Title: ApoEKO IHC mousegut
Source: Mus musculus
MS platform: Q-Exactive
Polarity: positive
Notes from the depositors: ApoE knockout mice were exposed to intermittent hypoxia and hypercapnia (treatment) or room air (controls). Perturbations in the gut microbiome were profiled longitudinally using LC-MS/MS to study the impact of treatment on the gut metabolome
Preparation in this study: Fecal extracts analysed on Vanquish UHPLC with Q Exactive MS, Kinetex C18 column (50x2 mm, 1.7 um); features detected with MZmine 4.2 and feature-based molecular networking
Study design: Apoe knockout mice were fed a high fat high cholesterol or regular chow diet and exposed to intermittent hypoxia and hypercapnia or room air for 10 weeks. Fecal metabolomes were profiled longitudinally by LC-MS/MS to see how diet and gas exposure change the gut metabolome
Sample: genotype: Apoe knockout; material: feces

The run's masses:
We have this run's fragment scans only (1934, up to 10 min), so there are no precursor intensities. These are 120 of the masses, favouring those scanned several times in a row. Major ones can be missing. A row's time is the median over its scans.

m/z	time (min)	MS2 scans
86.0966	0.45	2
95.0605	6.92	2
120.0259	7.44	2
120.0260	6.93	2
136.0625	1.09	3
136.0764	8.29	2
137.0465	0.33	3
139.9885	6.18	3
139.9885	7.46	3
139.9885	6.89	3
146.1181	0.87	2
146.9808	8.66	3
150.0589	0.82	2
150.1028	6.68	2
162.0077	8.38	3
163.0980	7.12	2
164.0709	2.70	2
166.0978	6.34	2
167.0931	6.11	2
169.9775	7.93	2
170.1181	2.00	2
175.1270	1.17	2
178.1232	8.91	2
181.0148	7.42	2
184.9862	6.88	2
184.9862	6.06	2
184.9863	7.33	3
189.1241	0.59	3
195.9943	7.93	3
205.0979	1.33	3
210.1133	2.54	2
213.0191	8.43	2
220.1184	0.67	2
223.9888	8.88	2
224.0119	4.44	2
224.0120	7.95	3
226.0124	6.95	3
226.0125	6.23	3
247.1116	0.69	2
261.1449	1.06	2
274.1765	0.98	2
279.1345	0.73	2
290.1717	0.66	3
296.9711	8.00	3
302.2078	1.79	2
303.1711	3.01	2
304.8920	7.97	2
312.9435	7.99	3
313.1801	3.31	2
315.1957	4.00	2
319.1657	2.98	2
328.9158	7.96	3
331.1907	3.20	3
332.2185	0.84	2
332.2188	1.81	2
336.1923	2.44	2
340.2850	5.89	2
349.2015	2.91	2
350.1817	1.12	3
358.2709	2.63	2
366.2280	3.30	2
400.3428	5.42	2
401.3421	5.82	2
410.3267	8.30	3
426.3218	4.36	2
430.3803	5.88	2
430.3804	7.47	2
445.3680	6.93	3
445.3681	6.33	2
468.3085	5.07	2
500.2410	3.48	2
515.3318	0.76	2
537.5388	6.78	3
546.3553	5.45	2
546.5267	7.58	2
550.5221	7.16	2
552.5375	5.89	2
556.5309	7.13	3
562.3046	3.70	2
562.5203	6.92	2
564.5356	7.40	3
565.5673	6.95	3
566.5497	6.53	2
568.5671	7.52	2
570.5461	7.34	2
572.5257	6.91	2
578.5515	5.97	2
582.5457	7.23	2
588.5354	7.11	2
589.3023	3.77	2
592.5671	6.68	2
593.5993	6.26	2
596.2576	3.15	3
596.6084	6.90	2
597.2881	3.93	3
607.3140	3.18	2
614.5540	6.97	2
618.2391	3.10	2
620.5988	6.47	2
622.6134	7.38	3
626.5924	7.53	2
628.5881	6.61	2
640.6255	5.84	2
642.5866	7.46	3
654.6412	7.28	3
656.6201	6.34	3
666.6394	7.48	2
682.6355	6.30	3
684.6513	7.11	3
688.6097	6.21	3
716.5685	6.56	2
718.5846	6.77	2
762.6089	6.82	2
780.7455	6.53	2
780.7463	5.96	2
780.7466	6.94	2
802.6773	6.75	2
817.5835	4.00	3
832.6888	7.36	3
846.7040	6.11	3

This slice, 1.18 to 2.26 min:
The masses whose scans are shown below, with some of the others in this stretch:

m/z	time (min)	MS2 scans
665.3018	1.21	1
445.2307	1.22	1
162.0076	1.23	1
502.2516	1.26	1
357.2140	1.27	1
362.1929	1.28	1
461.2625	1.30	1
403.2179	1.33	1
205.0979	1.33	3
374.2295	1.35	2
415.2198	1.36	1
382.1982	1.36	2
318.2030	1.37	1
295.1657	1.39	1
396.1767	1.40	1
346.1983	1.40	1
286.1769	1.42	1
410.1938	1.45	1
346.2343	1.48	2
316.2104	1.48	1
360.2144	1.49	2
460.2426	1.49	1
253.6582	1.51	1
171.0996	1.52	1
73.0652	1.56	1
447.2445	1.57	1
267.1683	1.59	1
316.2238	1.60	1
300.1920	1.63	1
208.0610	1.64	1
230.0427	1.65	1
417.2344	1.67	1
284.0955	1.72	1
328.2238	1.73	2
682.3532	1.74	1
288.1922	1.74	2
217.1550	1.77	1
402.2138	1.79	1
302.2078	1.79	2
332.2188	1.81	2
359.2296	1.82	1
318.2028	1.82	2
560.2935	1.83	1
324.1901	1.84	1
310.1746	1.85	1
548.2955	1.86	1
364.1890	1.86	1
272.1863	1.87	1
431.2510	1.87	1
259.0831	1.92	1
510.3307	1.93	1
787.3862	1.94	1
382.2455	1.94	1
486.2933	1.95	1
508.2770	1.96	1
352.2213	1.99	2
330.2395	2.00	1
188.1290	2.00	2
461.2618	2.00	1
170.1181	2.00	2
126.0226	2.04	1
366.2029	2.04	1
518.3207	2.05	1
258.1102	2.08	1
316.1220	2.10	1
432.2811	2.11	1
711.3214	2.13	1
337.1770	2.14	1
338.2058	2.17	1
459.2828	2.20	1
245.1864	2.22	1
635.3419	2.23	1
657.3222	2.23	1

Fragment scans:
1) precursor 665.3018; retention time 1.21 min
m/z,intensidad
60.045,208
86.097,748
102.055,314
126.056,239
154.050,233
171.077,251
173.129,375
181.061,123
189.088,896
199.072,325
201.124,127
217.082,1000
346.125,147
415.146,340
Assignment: C26H45N6O14+; most likely C26H44N6O14 as [M+H]+. No structure assigned. Confidence 0.92. Class: Polypeptides.
Assigned peaks: 60.045 C2H6NO+; 86.097 C5H12N+; 102.055 C4H8NO2+; 126.056 C6H8NO2+; 154.050 C7H8NO3+; 171.077 C7H11N2O3+; 173.129 C8H17N2O2+; 181.061 C8H9N2O3+; 189.088 C7H13N2O4+; 201.124 C9H17N2O3+; 217.082 C8H13N2O5+

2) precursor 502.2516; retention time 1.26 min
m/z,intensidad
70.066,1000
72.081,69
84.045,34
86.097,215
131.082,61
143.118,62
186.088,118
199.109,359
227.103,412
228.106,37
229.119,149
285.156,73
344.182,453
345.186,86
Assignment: C21H36N5O9+; most likely C21H35N5O9 as [M+H]+. No structure assigned. Confidence 0.76. Class: Polypeptides.
Assigned peaks: 70.066 C4H8N+; 72.081 C4H10N+; 86.097 C5H12N+; 131.082 C5H11N2O2+; 143.118 C7H15N2O+; 186.088 C7H12N3O3+; 199.109 C9H15N2O3+; 227.103 C10H15N2O4+; 229.119 C10H17N2O4+; 344.182 C15H26N3O6+

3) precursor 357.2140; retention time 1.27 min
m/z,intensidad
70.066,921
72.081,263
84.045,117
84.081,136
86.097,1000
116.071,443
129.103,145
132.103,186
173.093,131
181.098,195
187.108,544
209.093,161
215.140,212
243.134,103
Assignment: C16H29N4O5+; most likely C16H28N4O5 as [M+H]+. No structure assigned. Confidence 0.98.
Assigned peaks: 70.066 C4H8N+; 72.081 C4H10N+; 84.045 C4H6NO+; 84.081 C5H10N+; 86.097 C5H12N+; 116.071 C5H10NO2+; 129.103 C6H13N2O+; 132.103 C6H14NO2+; 173.093 C7H13N2O3+; 181.098 C9H13N2O2+; 187.108 C8H15N2O3+; 209.093 C10H13N2O3+; 215.140 C10H19N2O3+; 243.134 C11H19N2O4+

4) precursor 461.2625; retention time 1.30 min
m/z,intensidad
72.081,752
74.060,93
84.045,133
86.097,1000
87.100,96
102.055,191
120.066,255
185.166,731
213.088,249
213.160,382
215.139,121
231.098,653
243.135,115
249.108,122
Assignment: C20H37N4O8+; most likely C20H36N4O8 as [M+H]+. No structure assigned. Confidence 0.97.
Assigned peaks: 72.081 C4H10N+; 74.060 C3H8NO+; 84.045 C4H6NO+; 86.097 C5H12N+; 102.055 C4H8NO2+; 120.066 C4H10NO3+; 185.166 C10H21N2O+; 213.088 C9H13N2O4+; 213.160 C11H21N2O2+; 215.139 C10H19N2O3+; 231.098 C9H15N2O5+; 243.135 C11H19N2O4+; 249.108 C9H17N2O6+

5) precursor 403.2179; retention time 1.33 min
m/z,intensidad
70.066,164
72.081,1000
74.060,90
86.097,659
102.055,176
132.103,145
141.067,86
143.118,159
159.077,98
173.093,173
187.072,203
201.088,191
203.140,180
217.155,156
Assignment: C17H31N4O7+; most likely C17H30N4O7 as [M+H]+. No structure assigned. Confidence 0.97. Class: Polypeptides.
Assigned peaks: 70.066 C4H8N+; 72.081 C4H10N+; 74.060 C3H8NO+; 86.097 C5H12N+; 102.055 C4H8NO2+; 132.103 C6H14NO2+; 141.067 C6H9N2O2+; 143.118 C7H15N2O+; 159.077 C6H11N2O3+; 173.093 C7H13N2O3+; 187.072 C7H11N2O4+; 201.088 C8H13N2O4+; 203.140 C9H19N2O3+; 217.155 C10H21N2O3+

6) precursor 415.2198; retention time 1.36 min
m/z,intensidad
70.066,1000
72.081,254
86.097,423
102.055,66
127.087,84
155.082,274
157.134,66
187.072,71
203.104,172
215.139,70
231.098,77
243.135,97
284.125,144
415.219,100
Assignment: C18H31N4O7+; most likely C18H30N4O7 as [M+H]+. No structure assigned. Confidence 0.98. Class: Polypeptides.
Assigned peaks: 70.066 C4H8N+; 72.081 C4H10N+; 86.097 C5H12N+; 102.055 C4H8NO2+; 127.087 C6H11N2O+; 155.082 C7H11N2O2+; 157.134 C8H17N2O+; 187.072 C7H11N2O4+; 203.104 C8H15N2O4+; 215.139 C10H19N2O3+; 231.098 C9H15N2O5+; 243.135 C11H19N2O4+; 284.125 C12H18N3O5+; 415.219 C18H31N4O7+ precursor
Ranked candidates for C18H30N4O7 [M+H]+: CCC(C)C(NC(=O)C(CCC(=O)O)NC(=O)CNC(=O)C1CCCN1)C(=O)O (in silico), p=10%; CC(C)CC(NC(=O)C(CCC(=O)O)NC(=O)CNC(=O)C1CCCN1)C(=O)O (in silico), p=9%; something else, p=81%

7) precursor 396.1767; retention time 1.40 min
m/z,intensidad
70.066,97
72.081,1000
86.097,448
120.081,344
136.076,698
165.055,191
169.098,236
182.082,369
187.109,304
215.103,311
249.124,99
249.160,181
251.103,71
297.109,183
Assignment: C18H26N3O7+; most likely C18H25N3O7 as [M+H]+. No structure assigned. Confidence 0.99. Class: Polypeptides.
Assigned peaks: 70.066 C4H8N+; 72.081 C4H10N+; 86.097 C5H12N+; 120.081 C8H10N+; 136.076 C8H10NO+; 165.055 C9H9O3+; 169.098 C8H13N2O2+; 182.082 C9H12NO3+; 187.109 C8H15N2O3+; 215.103 C9H15N2O4+; 249.124 C13H17N2O3+; 249.160 C14H21N2O2+; 251.103 C12H15N2O4+; 297.109 C13H17N2O6+
Ranked candidates for C18H25N3O7 [M+H]+: Val-Asp-Tyr, CC(C)C(N)C(=O)NC(CC(=O)O)C(=O)NC(Cc1ccc(O)cc1)C(=O)O, p=49%; something else, p=51%

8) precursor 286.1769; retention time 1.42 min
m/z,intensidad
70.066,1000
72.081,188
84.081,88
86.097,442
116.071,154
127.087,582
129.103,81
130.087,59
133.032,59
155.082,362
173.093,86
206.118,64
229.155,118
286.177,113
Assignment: C13H24N3O4+; most likely C13H23N3O4 as [M+H]+. No structure assigned. Confidence 0.97.
Assigned peaks: 70.066 C4H8N+; 72.081 C4H10N+; 84.081 C5H10N+; 86.097 C5H12N+; 116.071 C5H10NO2+; 127.087 C6H11N2O+; 129.103 C6H13N2O+; 130.087 C6H12NO2+; 155.082 C7H11N2O2+; 173.093 C7H13N2O3+; 206.118 C12H16NO2+; 229.155 C11H21N2O3+; 286.177 C13H24N3O4+ precursor
Ranked candidates for C13H23N3O4 [M+H]+: Gly-Pro-Ile, CCC(C)C(NC(=O)C1CCCN1C(=O)CN)C(=O)O, p=15%; Gly-Pro-Leu, CC(C)CC(NC(=O)C1CCCN1C(=O)CN)C(=O)O, p=10%; something else, p=75%

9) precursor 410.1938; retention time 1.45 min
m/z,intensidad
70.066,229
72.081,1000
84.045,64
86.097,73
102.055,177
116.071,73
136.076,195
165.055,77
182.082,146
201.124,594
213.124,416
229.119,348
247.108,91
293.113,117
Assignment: C19H28N3O7+; most likely C19H27N3O7 as [M+H]+. No structure assigned. Confidence 0.99.
Assigned peaks: 70.066 C4H8N+; 72.081 C4H10N+; 84.045 C4H6NO+; 86.097 C5H12N+; 102.055 C4H8NO2+; 116.071 C5H10NO2+; 136.076 C8H10NO+; 165.055 C9H9O3+; 182.082 C9H12NO3+; 201.124 C9H17N2O3+; 213.124 C10H17N2O3+; 229.119 C10H17N2O4+; 247.108 C13H15N2O3+; 293.113 C14H17N2O5+
Ranked candidates for C19H27N3O7 [M+H]+: Val-Glu-Tyr, CC(C)C(N)C(=O)NC(CCC(=O)O)C(=O)NC(Cc1ccc(O)cc1)C(=O)O, p=48%; Glu-Val-Tyr, CC(C)C(NC(=O)C(N)CCC(=O)O)C(=O)NC(Cc1ccc(O)cc1)C(=O)O, p=8%; something else, p=44%

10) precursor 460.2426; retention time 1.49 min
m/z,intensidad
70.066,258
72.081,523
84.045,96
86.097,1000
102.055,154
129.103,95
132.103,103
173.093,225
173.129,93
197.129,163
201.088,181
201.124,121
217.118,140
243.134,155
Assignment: C19H34N5O8+; most likely C19H33N5O8 as [M+H]+. No structure assigned. Confidence 0.86.
Assigned peaks: 70.066 C4H8N+; 72.081 C4H10N+; 84.045 C4H6NO+; 86.097 C5H12N+; 102.055 C4H8NO2+; 129.103 C6H13N2O+; 132.103 C6H14NO2+; 173.093 C7H13N2O3+; 173.129 C8H17N2O2+; 197.129 C10H17N2O2+; 201.088 C8H13N2O4+; 201.124 C9H17N2O3+; 217.118 C9H17N2O4+; 243.134 C11H19N2O4+

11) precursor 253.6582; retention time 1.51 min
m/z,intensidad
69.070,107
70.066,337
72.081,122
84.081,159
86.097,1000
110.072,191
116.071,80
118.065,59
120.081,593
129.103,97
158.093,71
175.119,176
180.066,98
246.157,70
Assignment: Unknown.

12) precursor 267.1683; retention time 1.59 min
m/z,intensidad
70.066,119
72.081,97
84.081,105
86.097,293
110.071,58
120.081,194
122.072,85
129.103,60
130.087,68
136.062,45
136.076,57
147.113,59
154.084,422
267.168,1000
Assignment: C12H24N2NaO3+; most likely C12H24N2O3 as [M+Na]+. No structure assigned. Confidence 0.93. Class: Carboxylic acids and derivatives.
Assigned peaks: 70.066 C4H8N+; 72.081 C4H10N+; 84.081 C5H10N+; 86.097 C5H12N+; 120.081 C8H10N+; 129.103 C6H13N2O+; 130.087 C6H12NO2+; 136.076 C8H10NO+; 147.113 C6H15N2O2+; 154.084 C6H13NNaO2+; 267.168 C12H24N2NaO3+ precursor
Ranked candidates for C12H24N2O3 [M+Na]+: Isoleucylisoleucine, CCC(C)C(N)C(=O)NC(C(=O)O)C(C)CC, p=6%; H-Ile-Leu-OH, CCC(C)C(N)C(=O)NC(CC(C)C)C(=O)O, p=4%; Leucylleucine, CC(C)CC(N)C(=O)NC(CC(C)C)C(=O)O, p=4%; something else, p=86%

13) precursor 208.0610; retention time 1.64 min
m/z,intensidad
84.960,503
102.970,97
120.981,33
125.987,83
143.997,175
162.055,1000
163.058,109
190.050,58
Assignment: C10H10NO4+; most likely C10H9NO4 as [M+H]+. No structure assigned. Confidence 0.95. Class: Indoles and derivatives.
Assigned peaks: 162.055 C9H8NO2+; 190.050 C10H8NO3+
Ranked candidates for C10H9NO4 [M+H]+: 2-(6-hydroxy-2-oxo-1,3-dihydroindol-3-yl)acetic acid, O=C(O)CC1C(=O)Nc2cc(O)ccc21, p=9%; 2-(7-hydroxy-2-oxo-1,3-dihydroindol-3-yl)acetic acid, O=C(O)CC1C(=O)Nc2c(O)cccc21, p=6%; 2-(5-hydroxy-2-oxo-1,3-dihydroindol-3-yl)acetic acid, O=C(O)CC1C(=O)Nc2ccc(O)cc21 (in silico), p=4%; 2-(5,6-dihydroxy-1H-indol-3-yl)acetic acid, O=C(O)Cc1c[nH]c2cc(O)c(O)cc12, p=3%; something else, p=78%

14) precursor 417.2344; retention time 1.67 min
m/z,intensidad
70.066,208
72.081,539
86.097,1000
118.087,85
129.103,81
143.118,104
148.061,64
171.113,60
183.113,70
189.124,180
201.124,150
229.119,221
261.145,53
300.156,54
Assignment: C18H33N4O7+; most likely C18H32N4O7 as [M+H]+. No structure assigned. Confidence 0.98.
Assigned peaks: 70.066 C4H8N+; 72.081 C4H10N+; 86.097 C5H12N+; 118.087 C5H12NO2+; 129.103 C6H13N2O+; 143.118 C7H15N2O+; 148.061 C5H10NO4+; 171.113 C8H15N2O2+; 183.113 C9H15N2O2+; 189.124 C8H17N2O3+; 201.124 C9H17N2O3+; 229.119 C10H17N2O4+; 261.145 C11H21N2O5+; 300.156 C13H22N3O5+

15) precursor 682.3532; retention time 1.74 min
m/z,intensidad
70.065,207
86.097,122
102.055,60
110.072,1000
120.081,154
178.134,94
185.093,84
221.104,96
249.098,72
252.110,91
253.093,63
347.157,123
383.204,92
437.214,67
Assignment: C29H48N9O10+; most likely C29H47N9O10 as [M+H]+. No structure assigned. This scan alone may not settle the call. Confidence 0.83.
Assigned peaks: 70.065 C4H8N+; 86.097 C5H12N+; 102.055 C4H8NO2+; 110.072 C5H8N3+; 120.081 C8H10N+; 178.134 C10H16N3+; 185.093 C8H13N2O3+

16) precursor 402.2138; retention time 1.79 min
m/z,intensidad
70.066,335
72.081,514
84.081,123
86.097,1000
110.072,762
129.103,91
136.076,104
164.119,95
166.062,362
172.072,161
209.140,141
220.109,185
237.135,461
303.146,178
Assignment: Low-mass fragments fit 172.072 C6H10N3O3+, 164.119 C9H14N3+, 136.076 C8H10NO+, 129.103 C6H13N2O+, 110.072 C5H8N3+, 86.097 C5H12N+, 84.081 C5H10N+, 72.081 C4H10N+, 70.066 C4H8N+. Formula candidates: C20H28N5O4+ 0.34. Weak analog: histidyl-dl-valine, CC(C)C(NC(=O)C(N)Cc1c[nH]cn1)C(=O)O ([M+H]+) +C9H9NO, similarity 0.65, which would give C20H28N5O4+.

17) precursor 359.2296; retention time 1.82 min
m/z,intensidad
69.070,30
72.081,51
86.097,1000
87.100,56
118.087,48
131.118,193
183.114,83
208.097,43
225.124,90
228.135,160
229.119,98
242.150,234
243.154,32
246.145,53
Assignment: C16H31N4O5+; most likely C16H30N4O5 as [M+H]+. No structure assigned. Confidence 0.99.
Assigned peaks: 72.081 C4H10N+; 86.097 C5H12N+; 118.087 C5H12NO2+; 131.118 C6H15N2O+; 183.114 C9H15N2O2+; 225.124 C11H17N2O3+; 228.135 C10H18N3O3+; 229.119 C10H17N2O4+; 242.150 C11H20N3O3+; 246.145 C10H20N3O4+
Ranked candidates for C16H30N4O5 [M+H]+: Ile-Gln-Val, CCC(C)C(N)C(=O)NC(CCC(N)=O)C(=O)NC(C(=O)O)C(C)C, p=19%; Leu-Gln-Val, CC(C)CC(N)C(=O)NC(CCC(N)=O)C(=O)NC(C(=O)O)C(C)C, p=11%; something else, p=70%

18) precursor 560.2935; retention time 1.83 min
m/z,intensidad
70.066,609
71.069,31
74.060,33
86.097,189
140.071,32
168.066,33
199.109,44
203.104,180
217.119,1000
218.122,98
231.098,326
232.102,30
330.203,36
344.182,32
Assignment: C24H42N5O10+; most likely C24H41N5O10 as [M+H]+. No structure assigned. Confidence 0.99.
Assigned peaks: 70.066 C4H8N+; 86.097 C5H12N+; 199.109 C9H15N2O3+; 203.104 C8H15N2O4+; 217.119 C9H17N2O4+; 231.098 C9H15N2O5+
Ranked candidates for C24H41N5O10 [M+H]+: CCC(C)C(NC(=O)C(CCC(=O)O)NC(=O)C(N)C(C)O)C(=O)N1CCCC1C(=O)NC(C(=O)O)C(C)O (in silico), p=20%; something else, p=80%

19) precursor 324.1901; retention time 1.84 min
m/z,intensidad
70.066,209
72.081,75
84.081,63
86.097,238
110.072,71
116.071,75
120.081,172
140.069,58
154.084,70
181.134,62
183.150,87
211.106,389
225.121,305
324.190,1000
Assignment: C14H27N3NaO4+; most likely C14H27N3O4 as [M+Na]+. No structure assigned. Another ion of the same compound would help confirm this. Confidence 0.92.
Assigned peaks: 70.066 C4H8N+; 72.081 C4H10N+; 84.081 C5H10N+; 86.097 C5H12N+; 110.072 C5H8N3+; 116.071 C5H10NO2+; 120.081 C8H10N+; 140.069 C5H11NNaO2+; 154.084 C6H13NNaO2+; 181.134 C10H17N2O+; 183.150 C10H19N2O+; 211.106 C8H16N2NaO3+; 225.121 C9H18N2NaO3+; 324.190 C14H27N3NaO4+ precursor

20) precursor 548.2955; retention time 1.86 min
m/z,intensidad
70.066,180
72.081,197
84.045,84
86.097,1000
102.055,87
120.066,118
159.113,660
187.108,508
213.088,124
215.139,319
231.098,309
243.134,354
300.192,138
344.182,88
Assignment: C23H42N5O10+; most likely C23H41N5O10 as [M+H]+. No structure assigned. Confidence 0.93.
Assigned peaks: 70.066 C4H8N+; 72.081 C4H10N+; 84.045 C4H6NO+; 86.097 C5H12N+; 102.055 C4H8NO2+; 120.066 C4H10NO3+; 159.113 C7H15N2O2+; 187.108 C8H15N2O3+; 213.088 C9H13N2O4+; 215.139 C10H19N2O3+; 231.098 C9H15N2O5+; 243.134 C11H19N2O4+; 300.192 C14H26N3O4+; 344.182 C15H26N3O6+
Ranked candidates for C23H41N5O10 [M+H]+: CC(C)CC(NC(=O)C(NC(=O)C(N)CO)C(C)C)C(=O)NC(CCC(=O)O)C(=O)NC(C(=O)O)C(C)O (in silico), p=14%; something else, p=86%

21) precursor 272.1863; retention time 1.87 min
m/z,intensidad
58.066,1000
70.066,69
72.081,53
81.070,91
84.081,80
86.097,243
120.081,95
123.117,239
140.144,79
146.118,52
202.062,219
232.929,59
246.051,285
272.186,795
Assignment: C14H26NO4+; most likely C14H25NO4 as [M+H]+. No structure assigned. Confidence 0.97.
Assigned peaks: 58.066 C3H8N+; 70.066 C4H8N+; 72.081 C4H10N+; 81.070 C6H9+; 84.081 C5H10N+; 86.097 C5H12N+; 120.081 C8H10N+; 123.117 C9H15+; 140.144 C9H18N+; 146.118 C7H16NO2+; 272.186 C14H26NO4+ precursor
Ranked candidates for C14H25NO4 [M+H]+: CC1(C)CC(OC(=O)CCCC(=O)O)CC(C)(C)N1, p=23%; COC(=O)CCC(=O)OC1CC(C)(C)NC(C)(C)C1, p=21%; something else, p=56%

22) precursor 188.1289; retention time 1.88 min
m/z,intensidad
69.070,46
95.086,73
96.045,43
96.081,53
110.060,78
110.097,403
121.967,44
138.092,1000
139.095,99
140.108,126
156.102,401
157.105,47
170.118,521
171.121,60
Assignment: C9H18NO3+; most likely C9H17NO3 as [M+H]+. No structure assigned. Confidence 0.99.
Assigned peaks: 69.070 C5H9+; 95.086 C7H11+; 96.045 C5H6NO+; 96.081 C6H10N+; 110.060 C6H8NO+; 110.097 C7H12N+; 138.092 C8H12NO+; 140.108 C8H14NO+; 156.102 C8H14NO2+; 170.118 C9H16NO2+

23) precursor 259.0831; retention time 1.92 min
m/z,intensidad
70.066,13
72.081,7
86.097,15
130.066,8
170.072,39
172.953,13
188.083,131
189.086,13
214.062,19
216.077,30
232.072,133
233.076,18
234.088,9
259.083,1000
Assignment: C12H11N4O3+; most likely C12H10N4O3 as [M+H]+. No structure assigned. Confidence 0.84.
Assigned peaks: 130.066 C9H8N+; 170.072 C10H8N3+; 188.083 C10H10N3O+; 214.062 C11H8N3O2+; 216.077 C11H10N3O2+; 232.072 C11H10N3O3+; 259.083 C12H11N4O3+ precursor
Ranked candidates for C12H10N4O3 [M+H]+: 11-hydroxylumichrome, Cc1cc2nc3[nH]c(=O)[nH]c(=O)c3nc2cc1CO, p=17%; 8-methoxy-7-methyl-1H-benzo[g]pteridine-2,4-dione, COc1cc2nc3[nH]c(=O)[nH]c(=O)c3nc2cc1C, p=4%; 8-(hydroxymethyl)-7-methyl-1H-benzo[g]pteridine-2,4-dione, Cc1cc2nc3c(=O)[nH]c(=O)nc-3[nH]c2cc1CO (in silico), p=3%; something else, p=76%

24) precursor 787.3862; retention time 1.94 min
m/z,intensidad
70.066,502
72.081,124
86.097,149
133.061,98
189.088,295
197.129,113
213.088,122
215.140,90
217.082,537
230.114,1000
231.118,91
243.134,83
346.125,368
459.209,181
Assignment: C33H55N8O14+; most likely C33H54N8O14 as [M+H]+. No structure assigned. Confidence 0.93. Class: Carboxylic acids and derivatives.
Assigned peaks: 70.066 C4H8N+; 72.081 C4H10N+; 86.097 C5H12N+; 133.061 C4H9N2O3+; 189.088 C7H13N2O4+; 197.129 C10H17N2O2+; 213.088 C9H13N2O4+; 215.140 C10H19N2O3+; 217.082 C8H13N2O5+; 230.114 C9H16N3O4+; 243.134 C11H19N2O4+
Ranked candidates for C33H54N8O14 [M+H]+: CCC(C)C(NC(=O)C(CCC(=O)O)NC(=O)C(CCC(=O)O)NC(=O)C(N)CO)C(=O)NC(C(=O)N1CCCC1C(=O)NC(CC(N)=O)C(=O)O)C(C)C (in silico), p=11%; something else, p=89%

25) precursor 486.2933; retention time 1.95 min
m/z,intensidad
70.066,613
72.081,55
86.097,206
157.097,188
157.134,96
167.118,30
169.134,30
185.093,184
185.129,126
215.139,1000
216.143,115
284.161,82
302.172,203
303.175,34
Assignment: C22H40N5O7+; most likely C22H39N5O7 as [M+H]+. No structure assigned. Confidence 1.00.
Assigned peaks: 70.066 C4H8N+; 72.081 C4H10N+; 86.097 C5H12N+; 157.097 C7H13N2O2+; 157.134 C8H17N2O+; 185.093 C8H13N2O3+; 185.129 C9H17N2O2+; 215.139 C10H19N2O3+; 284.161 C13H22N3O4+; 302.172 C13H24N3O5+
Ranked candidates for C22H39N5O7 [M+H]+: CC(C)CC(NC(=O)C(C)N)C(=O)NC(CO)C(=O)N1CCCC1C(=O)NC(C(=O)O)C(C)C (in silico), p=6%; CC(C)CC(N)C(=O)NC(C)C(=O)NC(CO)C(=O)N1CCCC1C(=O)NC(C(=O)O)C(C)C (in silico), p=6%; something else, p=88%

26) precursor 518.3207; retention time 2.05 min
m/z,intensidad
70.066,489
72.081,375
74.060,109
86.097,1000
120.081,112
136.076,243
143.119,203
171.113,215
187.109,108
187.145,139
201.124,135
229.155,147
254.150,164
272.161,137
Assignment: Best ion formula, uncertain: C23H44N5O8+. Confidence 0.52.
Assigned peaks: 70.066 C4H8N+; 72.081 C4H10N+; 74.060 C3H8NO+; 86.097 C5H12N+; 120.081 C8H10N+; 136.076 C8H10NO+; 143.119 C7H15N2O+; 171.113 C8H15N2O2+; 187.109 C8H15N2O3+; 187.145 C9H19N2O2+; 201.124 C9H17N2O3+; 229.155 C11H21N2O3+; 254.150 C12H20N3O3+; 272.161 C12H22N3O4+

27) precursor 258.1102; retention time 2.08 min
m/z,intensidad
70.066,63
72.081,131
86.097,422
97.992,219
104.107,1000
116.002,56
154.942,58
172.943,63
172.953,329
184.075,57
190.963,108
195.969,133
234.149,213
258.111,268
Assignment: Best ion formula, uncertain: C8H21NO6P+. Confidence 0.89. Class: Glycerophospholipids.
Assigned peaks: 70.066 C4H8N+; 72.081 C4H10N+; 86.097 C5H12N+; 104.107 C5H14NO+; 184.075 C5H15NO4P+; 258.111 C8H21NO6P+ precursor

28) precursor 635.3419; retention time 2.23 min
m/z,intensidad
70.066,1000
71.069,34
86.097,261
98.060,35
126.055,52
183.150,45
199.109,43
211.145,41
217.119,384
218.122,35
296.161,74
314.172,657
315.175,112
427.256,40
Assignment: C30H47N6O9+; most likely C30H46N6O9 as [M+H]+. No structure assigned. Confidence 0.78.
Assigned peaks: 70.066 C4H8N+; 86.097 C5H12N+; 126.055 C6H8NO2+; 183.150 C10H19N2O+; 199.109 C9H15N2O3+; 211.145 C11H19N2O2+; 217.119 C9H17N2O4+; 296.161 C14H22N3O4+; 314.172 C14H24N3O5+; 427.256 C20H35N4O6+
Ranked candidates for C30H46N6O9 [M+H]+: CC(C)CC(NC(=O)C1CCCN1C(=O)C1CCC(=O)N1)C(=O)N1CCCC1C(=O)N1CCCC1C(=O)NC(C(=O)O)C(C)O (in silico), p=12%; something else, p=88%

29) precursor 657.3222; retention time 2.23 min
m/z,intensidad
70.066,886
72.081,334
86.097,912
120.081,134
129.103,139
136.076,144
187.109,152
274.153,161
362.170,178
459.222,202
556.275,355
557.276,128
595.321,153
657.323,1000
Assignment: Appears at about the same time as scan 28, and together they fit one molecule, C30H46N6O9, as [M+H]+ there and [M+Na]+ here. So this ion is probably C30H46N6NaO9+.
Assigned peaks: 70.066 C4H8N+; 72.081 C4H10N+; 86.097 C5H12N+; 120.081 C8H10N+; 129.103 C6H13N2O+; 136.076 C8H10NO+; 187.109 C8H15N2O3+; 556.275 C26H39N5NaO7+; 657.323 C30H46N6NaO9+ precursor

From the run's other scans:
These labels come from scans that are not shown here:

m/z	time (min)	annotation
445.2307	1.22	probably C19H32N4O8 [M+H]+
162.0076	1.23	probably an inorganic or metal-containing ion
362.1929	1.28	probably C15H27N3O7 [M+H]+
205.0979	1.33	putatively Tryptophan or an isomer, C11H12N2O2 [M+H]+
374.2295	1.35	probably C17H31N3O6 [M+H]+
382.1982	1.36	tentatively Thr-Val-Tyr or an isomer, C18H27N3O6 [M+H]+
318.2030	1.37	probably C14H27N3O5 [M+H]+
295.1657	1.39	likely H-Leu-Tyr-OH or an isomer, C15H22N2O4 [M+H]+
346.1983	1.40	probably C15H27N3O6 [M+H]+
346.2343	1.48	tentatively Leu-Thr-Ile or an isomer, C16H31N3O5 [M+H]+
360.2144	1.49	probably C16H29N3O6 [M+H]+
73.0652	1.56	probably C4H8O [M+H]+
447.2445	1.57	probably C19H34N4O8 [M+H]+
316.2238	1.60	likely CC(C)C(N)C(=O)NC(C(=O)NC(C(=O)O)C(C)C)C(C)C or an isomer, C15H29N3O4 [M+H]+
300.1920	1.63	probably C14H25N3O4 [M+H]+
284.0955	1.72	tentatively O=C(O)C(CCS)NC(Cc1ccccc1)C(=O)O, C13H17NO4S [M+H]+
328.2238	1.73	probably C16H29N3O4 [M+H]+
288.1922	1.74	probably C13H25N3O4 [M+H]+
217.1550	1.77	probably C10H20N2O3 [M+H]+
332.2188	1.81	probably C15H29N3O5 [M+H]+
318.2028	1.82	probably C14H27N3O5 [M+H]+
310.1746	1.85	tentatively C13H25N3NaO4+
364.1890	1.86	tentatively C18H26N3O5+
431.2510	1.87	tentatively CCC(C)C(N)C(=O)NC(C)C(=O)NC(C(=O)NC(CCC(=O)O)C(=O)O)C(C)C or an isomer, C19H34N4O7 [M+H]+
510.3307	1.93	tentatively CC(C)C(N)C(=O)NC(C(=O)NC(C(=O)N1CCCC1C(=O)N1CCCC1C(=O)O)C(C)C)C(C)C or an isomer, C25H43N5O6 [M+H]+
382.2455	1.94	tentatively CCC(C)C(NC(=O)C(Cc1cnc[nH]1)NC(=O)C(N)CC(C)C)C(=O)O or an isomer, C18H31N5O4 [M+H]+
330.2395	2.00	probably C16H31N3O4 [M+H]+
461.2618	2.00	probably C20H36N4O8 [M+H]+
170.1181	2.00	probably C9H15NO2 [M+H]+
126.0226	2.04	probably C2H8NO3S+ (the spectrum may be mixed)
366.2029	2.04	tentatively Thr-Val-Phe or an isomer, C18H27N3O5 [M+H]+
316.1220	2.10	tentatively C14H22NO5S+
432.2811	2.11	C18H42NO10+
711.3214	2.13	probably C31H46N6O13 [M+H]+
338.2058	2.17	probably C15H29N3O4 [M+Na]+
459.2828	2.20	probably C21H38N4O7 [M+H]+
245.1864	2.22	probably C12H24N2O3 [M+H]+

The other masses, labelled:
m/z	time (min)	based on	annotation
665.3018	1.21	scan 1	probably C26H44N6O14 [M+H]+
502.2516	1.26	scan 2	probably C21H35N5O9 [M+H]+
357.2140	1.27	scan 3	probably C16H28N4O5 [M+H]+
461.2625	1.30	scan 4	probably C20H36N4O8 [M+H]+
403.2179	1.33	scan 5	probably C17H30N4O7 [M+H]+
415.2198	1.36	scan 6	probably C18H30N4O7 [M+H]+
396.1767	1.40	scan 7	probably C18H25N3O7 [M+H]+
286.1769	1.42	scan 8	probably C13H23N3O4 [M+H]+
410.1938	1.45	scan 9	probably C19H27N3O7 [M+H]+
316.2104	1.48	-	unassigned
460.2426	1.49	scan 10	probably C19H33N5O8 [M+H]+
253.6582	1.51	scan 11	unassigned
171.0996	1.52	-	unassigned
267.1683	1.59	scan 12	probably C12H24N2O3 [M+Na]+
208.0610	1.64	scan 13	probably C10H9NO4 [M+H]+
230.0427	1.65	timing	probably [M+Na]+ of the molecule that gives 208.0610 (C10H9NO4)
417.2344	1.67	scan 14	probably C18H32N4O7 [M+H]+
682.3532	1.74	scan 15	probably C29H47N9O10 [M+H]+
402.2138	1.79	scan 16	unassigned
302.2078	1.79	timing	probably [M+H]+ of the molecule that gives 324.1901 (C14H27N3O4)
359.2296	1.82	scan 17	probably C16H30N4O5 [M+H]+
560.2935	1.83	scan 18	probably C24H41N5O10 [M+H]+
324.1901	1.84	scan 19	probably C14H27N3O4 [M+Na]+
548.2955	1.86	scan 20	probably C23H41N5O10 [M+H]+
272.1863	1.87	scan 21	probably C14H25NO4 [M+H]+
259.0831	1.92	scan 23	probably C12H10N4O3 [M+H]+
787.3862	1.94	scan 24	probably C33H54N8O14 [M+H]+
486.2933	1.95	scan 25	probably C22H39N5O7 [M+H]+
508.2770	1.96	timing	probably [M+Na]+ of the molecule that gives 486.2933 (C22H39N5O7)
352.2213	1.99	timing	probably [M+Na]+ of the molecule that gives 330.2395 (C16H31N3O4)
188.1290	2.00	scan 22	probably C9H17NO3 [M+H]+
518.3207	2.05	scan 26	tentatively C23H44N5O8+
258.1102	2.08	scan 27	tentatively C8H21NO6P+
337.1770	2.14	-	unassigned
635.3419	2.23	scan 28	probably C30H46N6O9 [M+H]+
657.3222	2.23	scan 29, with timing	probably [M+Na]+ of the molecule that gives 635.3419 (C30H46N6O9)

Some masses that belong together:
- At 1.64 min, 2 masses probably come from one molecule, C10H9NO4: 208.0610 [M+H]+ and 230.0427 [M+Na]+.
- At 1.84 min, 2 masses probably come from one molecule, C14H27N3O4: 324.1901 [M+Na]+ and 302.2078 [M+H]+.
- At 1.95 min, 2 masses probably come from one molecule, C22H39N5O7: 486.2933 [M+H]+ and 508.2770 [M+Na]+.
- At 2.00 min, 2 masses probably come from one molecule, C16H31N3O4: 330.2395 [M+H]+ and 352.2213 [M+Na]+.
- At 2.23 min, 2 masses probably come from one molecule, C30H46N6O9: 635.3419 [M+H]+ and 657.3222 [M+Na]+.